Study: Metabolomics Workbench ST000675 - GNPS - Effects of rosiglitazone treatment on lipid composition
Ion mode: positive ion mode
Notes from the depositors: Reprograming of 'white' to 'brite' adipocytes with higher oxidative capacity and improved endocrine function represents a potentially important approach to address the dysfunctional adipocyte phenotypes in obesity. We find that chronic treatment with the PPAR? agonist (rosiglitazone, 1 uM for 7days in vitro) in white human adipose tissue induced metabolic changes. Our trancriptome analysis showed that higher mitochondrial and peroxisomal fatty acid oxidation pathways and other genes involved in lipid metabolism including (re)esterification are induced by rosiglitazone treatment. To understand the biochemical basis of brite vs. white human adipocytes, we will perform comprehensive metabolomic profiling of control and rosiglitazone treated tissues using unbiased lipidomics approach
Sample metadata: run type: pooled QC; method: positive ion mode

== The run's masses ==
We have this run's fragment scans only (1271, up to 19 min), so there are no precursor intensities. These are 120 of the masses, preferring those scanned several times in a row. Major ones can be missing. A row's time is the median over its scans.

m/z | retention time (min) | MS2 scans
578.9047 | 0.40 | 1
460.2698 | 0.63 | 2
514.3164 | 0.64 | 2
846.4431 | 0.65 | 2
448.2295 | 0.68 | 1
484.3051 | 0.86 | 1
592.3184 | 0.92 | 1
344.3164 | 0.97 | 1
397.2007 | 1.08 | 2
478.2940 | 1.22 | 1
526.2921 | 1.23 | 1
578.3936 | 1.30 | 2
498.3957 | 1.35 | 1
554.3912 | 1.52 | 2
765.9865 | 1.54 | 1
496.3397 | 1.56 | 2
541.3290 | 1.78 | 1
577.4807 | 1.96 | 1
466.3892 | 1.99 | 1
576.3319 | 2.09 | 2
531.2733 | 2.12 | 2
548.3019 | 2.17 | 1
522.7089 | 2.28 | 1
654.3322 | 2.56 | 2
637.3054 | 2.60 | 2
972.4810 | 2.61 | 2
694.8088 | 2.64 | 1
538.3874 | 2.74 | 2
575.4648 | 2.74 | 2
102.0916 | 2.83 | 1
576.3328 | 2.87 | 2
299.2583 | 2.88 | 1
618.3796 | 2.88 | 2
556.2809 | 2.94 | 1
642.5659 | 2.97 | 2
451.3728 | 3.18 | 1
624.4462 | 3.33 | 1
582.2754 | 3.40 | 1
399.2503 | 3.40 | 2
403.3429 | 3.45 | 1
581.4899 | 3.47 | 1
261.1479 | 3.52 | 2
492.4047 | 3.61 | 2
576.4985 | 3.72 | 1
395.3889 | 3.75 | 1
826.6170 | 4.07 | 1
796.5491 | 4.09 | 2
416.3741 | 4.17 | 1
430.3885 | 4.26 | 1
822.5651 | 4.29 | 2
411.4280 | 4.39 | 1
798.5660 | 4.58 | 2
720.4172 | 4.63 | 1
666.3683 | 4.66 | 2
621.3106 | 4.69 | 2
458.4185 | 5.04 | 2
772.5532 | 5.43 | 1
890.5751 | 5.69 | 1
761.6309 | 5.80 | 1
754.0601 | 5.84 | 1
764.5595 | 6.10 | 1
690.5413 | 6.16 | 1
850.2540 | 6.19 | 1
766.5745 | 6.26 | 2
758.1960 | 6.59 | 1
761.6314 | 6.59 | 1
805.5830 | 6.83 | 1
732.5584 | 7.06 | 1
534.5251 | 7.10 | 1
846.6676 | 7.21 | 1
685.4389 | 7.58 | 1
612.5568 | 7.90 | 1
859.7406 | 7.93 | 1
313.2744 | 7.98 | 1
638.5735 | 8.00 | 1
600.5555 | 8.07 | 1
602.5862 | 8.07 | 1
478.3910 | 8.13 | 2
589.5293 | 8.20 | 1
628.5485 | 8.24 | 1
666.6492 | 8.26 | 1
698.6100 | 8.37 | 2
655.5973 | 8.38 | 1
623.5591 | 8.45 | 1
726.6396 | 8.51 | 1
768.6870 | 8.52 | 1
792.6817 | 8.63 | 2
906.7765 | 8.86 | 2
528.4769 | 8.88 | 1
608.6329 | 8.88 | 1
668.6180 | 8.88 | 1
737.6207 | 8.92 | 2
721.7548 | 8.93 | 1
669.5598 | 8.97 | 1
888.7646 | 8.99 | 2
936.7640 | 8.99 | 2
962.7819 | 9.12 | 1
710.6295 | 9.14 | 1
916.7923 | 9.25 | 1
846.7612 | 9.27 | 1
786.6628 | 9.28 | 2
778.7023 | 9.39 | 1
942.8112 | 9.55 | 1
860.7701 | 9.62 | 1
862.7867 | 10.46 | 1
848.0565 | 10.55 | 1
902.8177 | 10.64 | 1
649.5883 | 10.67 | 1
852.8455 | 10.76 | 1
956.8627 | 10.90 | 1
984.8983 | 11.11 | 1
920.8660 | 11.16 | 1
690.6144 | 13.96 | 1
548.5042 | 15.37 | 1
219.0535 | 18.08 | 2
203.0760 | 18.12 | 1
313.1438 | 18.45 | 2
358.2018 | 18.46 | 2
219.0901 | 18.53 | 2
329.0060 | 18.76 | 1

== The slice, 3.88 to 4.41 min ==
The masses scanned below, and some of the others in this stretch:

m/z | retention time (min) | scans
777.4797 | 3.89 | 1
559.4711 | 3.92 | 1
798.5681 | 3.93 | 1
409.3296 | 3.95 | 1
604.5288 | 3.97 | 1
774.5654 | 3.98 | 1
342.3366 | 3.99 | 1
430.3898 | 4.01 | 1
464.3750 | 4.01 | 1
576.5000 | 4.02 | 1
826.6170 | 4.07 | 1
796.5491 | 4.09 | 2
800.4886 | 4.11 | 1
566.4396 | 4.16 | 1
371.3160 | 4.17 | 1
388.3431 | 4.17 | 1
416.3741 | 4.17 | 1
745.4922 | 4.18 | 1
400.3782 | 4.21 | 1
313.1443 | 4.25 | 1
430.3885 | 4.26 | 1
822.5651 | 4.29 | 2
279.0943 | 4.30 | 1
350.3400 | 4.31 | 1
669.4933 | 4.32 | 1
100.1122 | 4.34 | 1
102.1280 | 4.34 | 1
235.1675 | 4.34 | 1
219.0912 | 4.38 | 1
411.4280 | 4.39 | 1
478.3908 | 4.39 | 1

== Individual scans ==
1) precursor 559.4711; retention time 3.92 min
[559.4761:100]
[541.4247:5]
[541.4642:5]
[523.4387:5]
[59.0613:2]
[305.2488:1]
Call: Ion formula probably C36H63O4+. This ion alone may not settle the call.

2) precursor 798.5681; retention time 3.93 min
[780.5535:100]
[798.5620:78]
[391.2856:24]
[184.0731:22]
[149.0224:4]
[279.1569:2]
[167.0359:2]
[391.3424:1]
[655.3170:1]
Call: Likely formula C44H80NO9P ([M+H]+, ion C44H81NO9P+). Estimated probability 0.91.
Annotated peaks:
  798.5620 = precursor
  780.5535 = C44H79NO8P+ (loss of H2O)
  391.2856 = C24H39O4+
  184.0731 = C5H15NO4P+
  149.0224 = C8H5O3+

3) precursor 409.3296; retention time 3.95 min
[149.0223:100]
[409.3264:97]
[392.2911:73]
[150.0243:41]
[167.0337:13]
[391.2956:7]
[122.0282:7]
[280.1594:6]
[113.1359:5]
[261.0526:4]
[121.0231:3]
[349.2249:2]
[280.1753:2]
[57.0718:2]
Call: Ion formula probably C23H46NaO4+. This ion alone may not settle the call.

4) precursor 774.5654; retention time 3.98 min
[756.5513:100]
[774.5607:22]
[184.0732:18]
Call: A weak lead: PC 34:2;O, C42H80NO9P, [M+H]+. A better scan would help confirm this. Estimated probability 0.69.
Annotated peaks:
  774.5607 = precursor
  756.5513 = C42H79NO8P+ (loss of H2O)
  184.0732 = C5H15NO4P+

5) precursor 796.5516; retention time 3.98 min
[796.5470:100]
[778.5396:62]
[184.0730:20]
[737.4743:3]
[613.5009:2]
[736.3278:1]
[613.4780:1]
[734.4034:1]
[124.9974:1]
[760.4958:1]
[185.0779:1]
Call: Likely formula C44H78NO9P ([M+H]+, ion C44H79NO9P+). Estimated probability 0.76.
Annotated peaks:
  796.5470 = precursor
  778.5396 = C44H77NO8P+ (loss of H2O)
  737.4743 = C41H70O9P+ (loss of C3H9N)
  184.0730 = C5H15NO4P+

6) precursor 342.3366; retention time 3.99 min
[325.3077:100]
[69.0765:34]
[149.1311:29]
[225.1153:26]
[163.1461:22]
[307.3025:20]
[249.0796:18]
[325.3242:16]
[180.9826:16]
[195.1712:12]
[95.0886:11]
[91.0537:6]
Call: Ion formula probably C21H44NO2+. A better scan would help confirm this.

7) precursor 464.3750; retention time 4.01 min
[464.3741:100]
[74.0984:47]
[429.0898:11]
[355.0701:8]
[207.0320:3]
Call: Ion formula C28H50NO4+; adduct and structure open. A better scan would help confirm this.

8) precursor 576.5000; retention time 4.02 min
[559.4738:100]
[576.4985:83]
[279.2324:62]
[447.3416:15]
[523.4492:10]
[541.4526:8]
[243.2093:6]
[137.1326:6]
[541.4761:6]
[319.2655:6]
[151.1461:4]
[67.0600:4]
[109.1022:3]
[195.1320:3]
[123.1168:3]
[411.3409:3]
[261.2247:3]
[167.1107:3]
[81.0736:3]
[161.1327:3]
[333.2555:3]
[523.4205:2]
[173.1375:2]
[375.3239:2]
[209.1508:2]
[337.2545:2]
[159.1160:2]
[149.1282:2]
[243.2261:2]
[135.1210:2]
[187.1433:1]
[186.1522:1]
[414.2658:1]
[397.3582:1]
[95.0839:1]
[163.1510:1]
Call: Likely formula C36H62O4 ([M+NH4]+, ion C36H66NO4+). Estimated probability 0.95.
Annotated peaks:
  576.4985 = precursor
  559.4738 = C36H63O4+ (loss of NH3)
  523.4492 = C36H59O2+ (loss of 2 H2O + NH3)
  319.2655 = C21H35O2+
  279.2324 = C18H31O2+
  243.2093 = C18H27+
  137.1326 = C10H17+

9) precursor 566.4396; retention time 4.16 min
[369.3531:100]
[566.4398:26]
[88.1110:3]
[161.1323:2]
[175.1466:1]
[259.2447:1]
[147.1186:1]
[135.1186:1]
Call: Tentatively cholesteryl galactoside, CC(C)CCCC(C)C1CCC2C3CC=C4CC(OC5OC(CO)C(O)C(O)C5O)CCC4(C)C3CCC12C or a related isomer (C33H56O6, [M+NH4]+). Estimated probability 0.66.
Annotated peaks:
  566.4398 = precursor
  369.3531 = C27H45+ (loss of C6H15NO6)

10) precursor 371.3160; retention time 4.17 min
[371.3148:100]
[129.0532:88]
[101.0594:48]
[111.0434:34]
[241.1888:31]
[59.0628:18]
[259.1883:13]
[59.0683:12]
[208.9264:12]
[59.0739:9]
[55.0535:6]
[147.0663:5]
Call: Ion formula C22H43O4+; adduct and structure open. A better scan would help confirm this.

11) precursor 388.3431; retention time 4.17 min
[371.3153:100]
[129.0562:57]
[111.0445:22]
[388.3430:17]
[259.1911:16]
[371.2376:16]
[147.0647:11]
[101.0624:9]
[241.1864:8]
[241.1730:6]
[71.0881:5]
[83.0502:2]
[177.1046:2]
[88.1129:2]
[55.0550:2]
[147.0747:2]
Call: [M+NH4]+ of C22H42O4, probably Di(2-ethylhexyl) adipate, CCCCC(CC)COC(=O)CCCCC(=O)OCC(CC)CCCC. Estimated probability 0.84. Likely class: Fatty Acyls.
Annotated peaks:
  388.3430 = precursor
  371.3153 = C22H43O4+ (loss of NH3)
  259.1911 = C14H27O4+ (*OC(=O)CCCCC(=O)OCC(CC)CCCC)
  147.0647 = C6H11O4+
  111.0445 = C6H7O2+
Ranked candidates for C22H42O4 [M+NH4]+:
  0.84 Di(2-ethylhexyl) adipate, CCCCC(CC)COC(=O)CCCCC(=O)OCC(CC)CCCC
  0.07 Dioctyl adipate, CCCCCCCCOC(=O)CCCCC(=O)OCCCCCCCC
  0.09 something else

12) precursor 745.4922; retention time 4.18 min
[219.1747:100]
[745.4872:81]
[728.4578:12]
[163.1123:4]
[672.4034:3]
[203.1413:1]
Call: [M+NH4]+ of C44H61N3O6; best candidate, uncertain: CC(C)(C)c1cc(Cn2c(=O)n(Cc3cc(C(C)(C)C)c(O)c(C(C)(C)C)c3)c(=O)n(Cc3cc(C(C)(C)C)c(O)c(C(C)(C)C)c3)c2=O)ccc1O. Estimated probability 0.67.
Annotated peaks:
  745.4872 = precursor
  219.1747 = C15H23O+
Ranked candidates for C44H61N3O6 [M+NH4]+:
  0.67 CC(C)(C)c1cc(Cn2c(=O)n(Cc3cc(C(C)(C)C)c(O)c(C(C)(C)C)c3)c(=O)n(Cc3cc(C(C)(C)C)c(O)c(C(C)(C)C)c3)c2=O)ccc1O
  0.33 something else

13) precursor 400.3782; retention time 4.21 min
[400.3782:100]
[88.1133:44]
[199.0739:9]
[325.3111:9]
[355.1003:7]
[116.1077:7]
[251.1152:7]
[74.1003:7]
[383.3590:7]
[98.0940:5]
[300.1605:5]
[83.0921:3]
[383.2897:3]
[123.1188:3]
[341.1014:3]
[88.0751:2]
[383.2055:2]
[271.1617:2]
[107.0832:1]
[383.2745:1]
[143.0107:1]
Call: Ion formula probably C24H50NO3+. A better scan would help confirm this. Estimated probability 0.81.
Annotated peaks:
  400.3782 = precursor
  325.3111 = C21H41O2+ (loss of C3H9NO)
  116.1077 = C6H14NO+
  88.1133 = C5H14N+
  88.0751 = C4H10NO+

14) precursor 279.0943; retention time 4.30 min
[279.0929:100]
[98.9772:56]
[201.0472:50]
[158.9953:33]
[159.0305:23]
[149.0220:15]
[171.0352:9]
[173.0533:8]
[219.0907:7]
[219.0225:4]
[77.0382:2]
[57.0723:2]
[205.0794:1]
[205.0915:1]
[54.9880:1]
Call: Ion formula C18H16OP+; adduct and structure open.

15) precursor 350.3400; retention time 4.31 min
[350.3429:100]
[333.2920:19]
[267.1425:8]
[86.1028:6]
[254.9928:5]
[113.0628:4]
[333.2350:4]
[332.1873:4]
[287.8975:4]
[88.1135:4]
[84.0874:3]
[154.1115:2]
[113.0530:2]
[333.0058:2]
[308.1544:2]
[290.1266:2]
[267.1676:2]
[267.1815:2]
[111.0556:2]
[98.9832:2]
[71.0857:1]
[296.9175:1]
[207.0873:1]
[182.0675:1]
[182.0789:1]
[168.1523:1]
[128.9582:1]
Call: Small ions: 111.0556 C5H7N2O+, 88.1135 C5H14N+, 71.0857 C5H11+. Formula: undetermined. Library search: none.

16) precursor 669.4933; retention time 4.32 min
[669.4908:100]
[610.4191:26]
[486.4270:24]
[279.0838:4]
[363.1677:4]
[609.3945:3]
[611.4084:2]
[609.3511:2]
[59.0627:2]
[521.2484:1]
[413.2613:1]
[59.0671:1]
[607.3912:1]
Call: A weak lead: SM 30:1;O2, C35H71N2O6P, [M+Na]+. Estimated probability 0.51.
Annotated peaks:
  669.4908 = precursor
  610.4191 = C32H62NNaO6P+ (loss of C3H9N)

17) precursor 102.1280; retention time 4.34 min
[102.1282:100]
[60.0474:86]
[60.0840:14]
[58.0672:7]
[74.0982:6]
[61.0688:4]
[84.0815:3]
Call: Ion formula probably C6H16N+. May be an in-source fragment.

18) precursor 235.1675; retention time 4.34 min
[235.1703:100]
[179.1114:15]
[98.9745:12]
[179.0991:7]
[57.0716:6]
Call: Ion formula probably C15H23O2+. A better scan would help confirm this.

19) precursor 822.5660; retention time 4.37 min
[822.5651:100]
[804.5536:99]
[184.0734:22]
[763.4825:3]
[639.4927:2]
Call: Probably PC 38:6;O, C46H80NO9P, as [M+H]+. Estimated probability 0.83.
Annotated peaks:
  822.5651 = precursor
  804.5536 = C46H79NO8P+ (loss of H2O)
  184.0734 = C5H15NO4P+

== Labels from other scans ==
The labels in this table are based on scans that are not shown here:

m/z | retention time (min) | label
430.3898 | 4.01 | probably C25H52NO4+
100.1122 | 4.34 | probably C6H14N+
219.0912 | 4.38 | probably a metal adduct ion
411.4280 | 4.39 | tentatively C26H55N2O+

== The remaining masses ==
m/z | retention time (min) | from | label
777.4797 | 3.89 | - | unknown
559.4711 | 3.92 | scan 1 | tentatively C36H63O4+
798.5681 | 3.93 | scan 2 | probably C44H80NO9P [M+H]+
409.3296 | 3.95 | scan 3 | tentatively C23H46NaO4+
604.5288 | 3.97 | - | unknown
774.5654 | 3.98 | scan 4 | tentatively PC 34:2;O, C42H80NO9P [M+H]+
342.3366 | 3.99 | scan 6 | tentatively C21H44NO2+
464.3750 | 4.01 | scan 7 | probably C28H50NO4+
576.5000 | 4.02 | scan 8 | probably C36H62O4 [M+NH4]+
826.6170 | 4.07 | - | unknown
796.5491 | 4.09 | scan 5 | probably C44H78NO9P [M+H]+
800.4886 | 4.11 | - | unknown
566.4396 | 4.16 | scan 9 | tentatively cholesteryl galactoside or an isomer, C33H56O6 [M+NH4]+
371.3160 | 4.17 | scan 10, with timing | probably [M+H]+ of the molecule that gives 388.3431 (likely Di(2-ethylhexyl) adipate), usually a lab contaminant
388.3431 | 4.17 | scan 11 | likely Di(2-ethylhexyl) adipate, C22H42O4 [M+NH4]+, usually a lab contaminant
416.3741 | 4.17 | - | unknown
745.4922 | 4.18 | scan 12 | tentatively CC(C)(C)c1cc(Cn2c(=O)n(Cc3cc(C(C)(C)C)c(O)c(C(C)(C)C)c3)c(=O)n(Cc3cc(C(C)(C)C)c(O)c(C(C)(C)C)c3)c2=O)ccc1O, C44H61N3O6 [M+NH4]+, usually a lab contaminant
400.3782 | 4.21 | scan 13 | tentatively C24H50NO3+
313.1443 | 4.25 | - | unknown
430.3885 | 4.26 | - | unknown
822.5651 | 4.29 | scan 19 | likely PC 38:6;O, C46H80NO9P [M+H]+
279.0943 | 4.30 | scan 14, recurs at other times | probably C18H16OP+ (perhaps background, or a peak's tail)
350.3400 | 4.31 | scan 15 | unknown
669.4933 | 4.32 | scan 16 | tentatively SM 30:1;O2, C35H71N2O6P [M+Na]+
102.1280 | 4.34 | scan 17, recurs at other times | tentatively C6H16N+ (perhaps background, or a peak's tail)
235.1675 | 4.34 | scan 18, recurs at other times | tentatively C15H23O2+ (perhaps background, or a peak's tail)
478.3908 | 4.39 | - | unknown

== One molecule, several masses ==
- At 4.17 min, 2 masses probably come from one molecule, likely Di(2-ethylhexyl) adipate (C22H42O4), usually a lab contaminant: 388.3431 [M+NH4]+ and 371.3160 [M+H]+.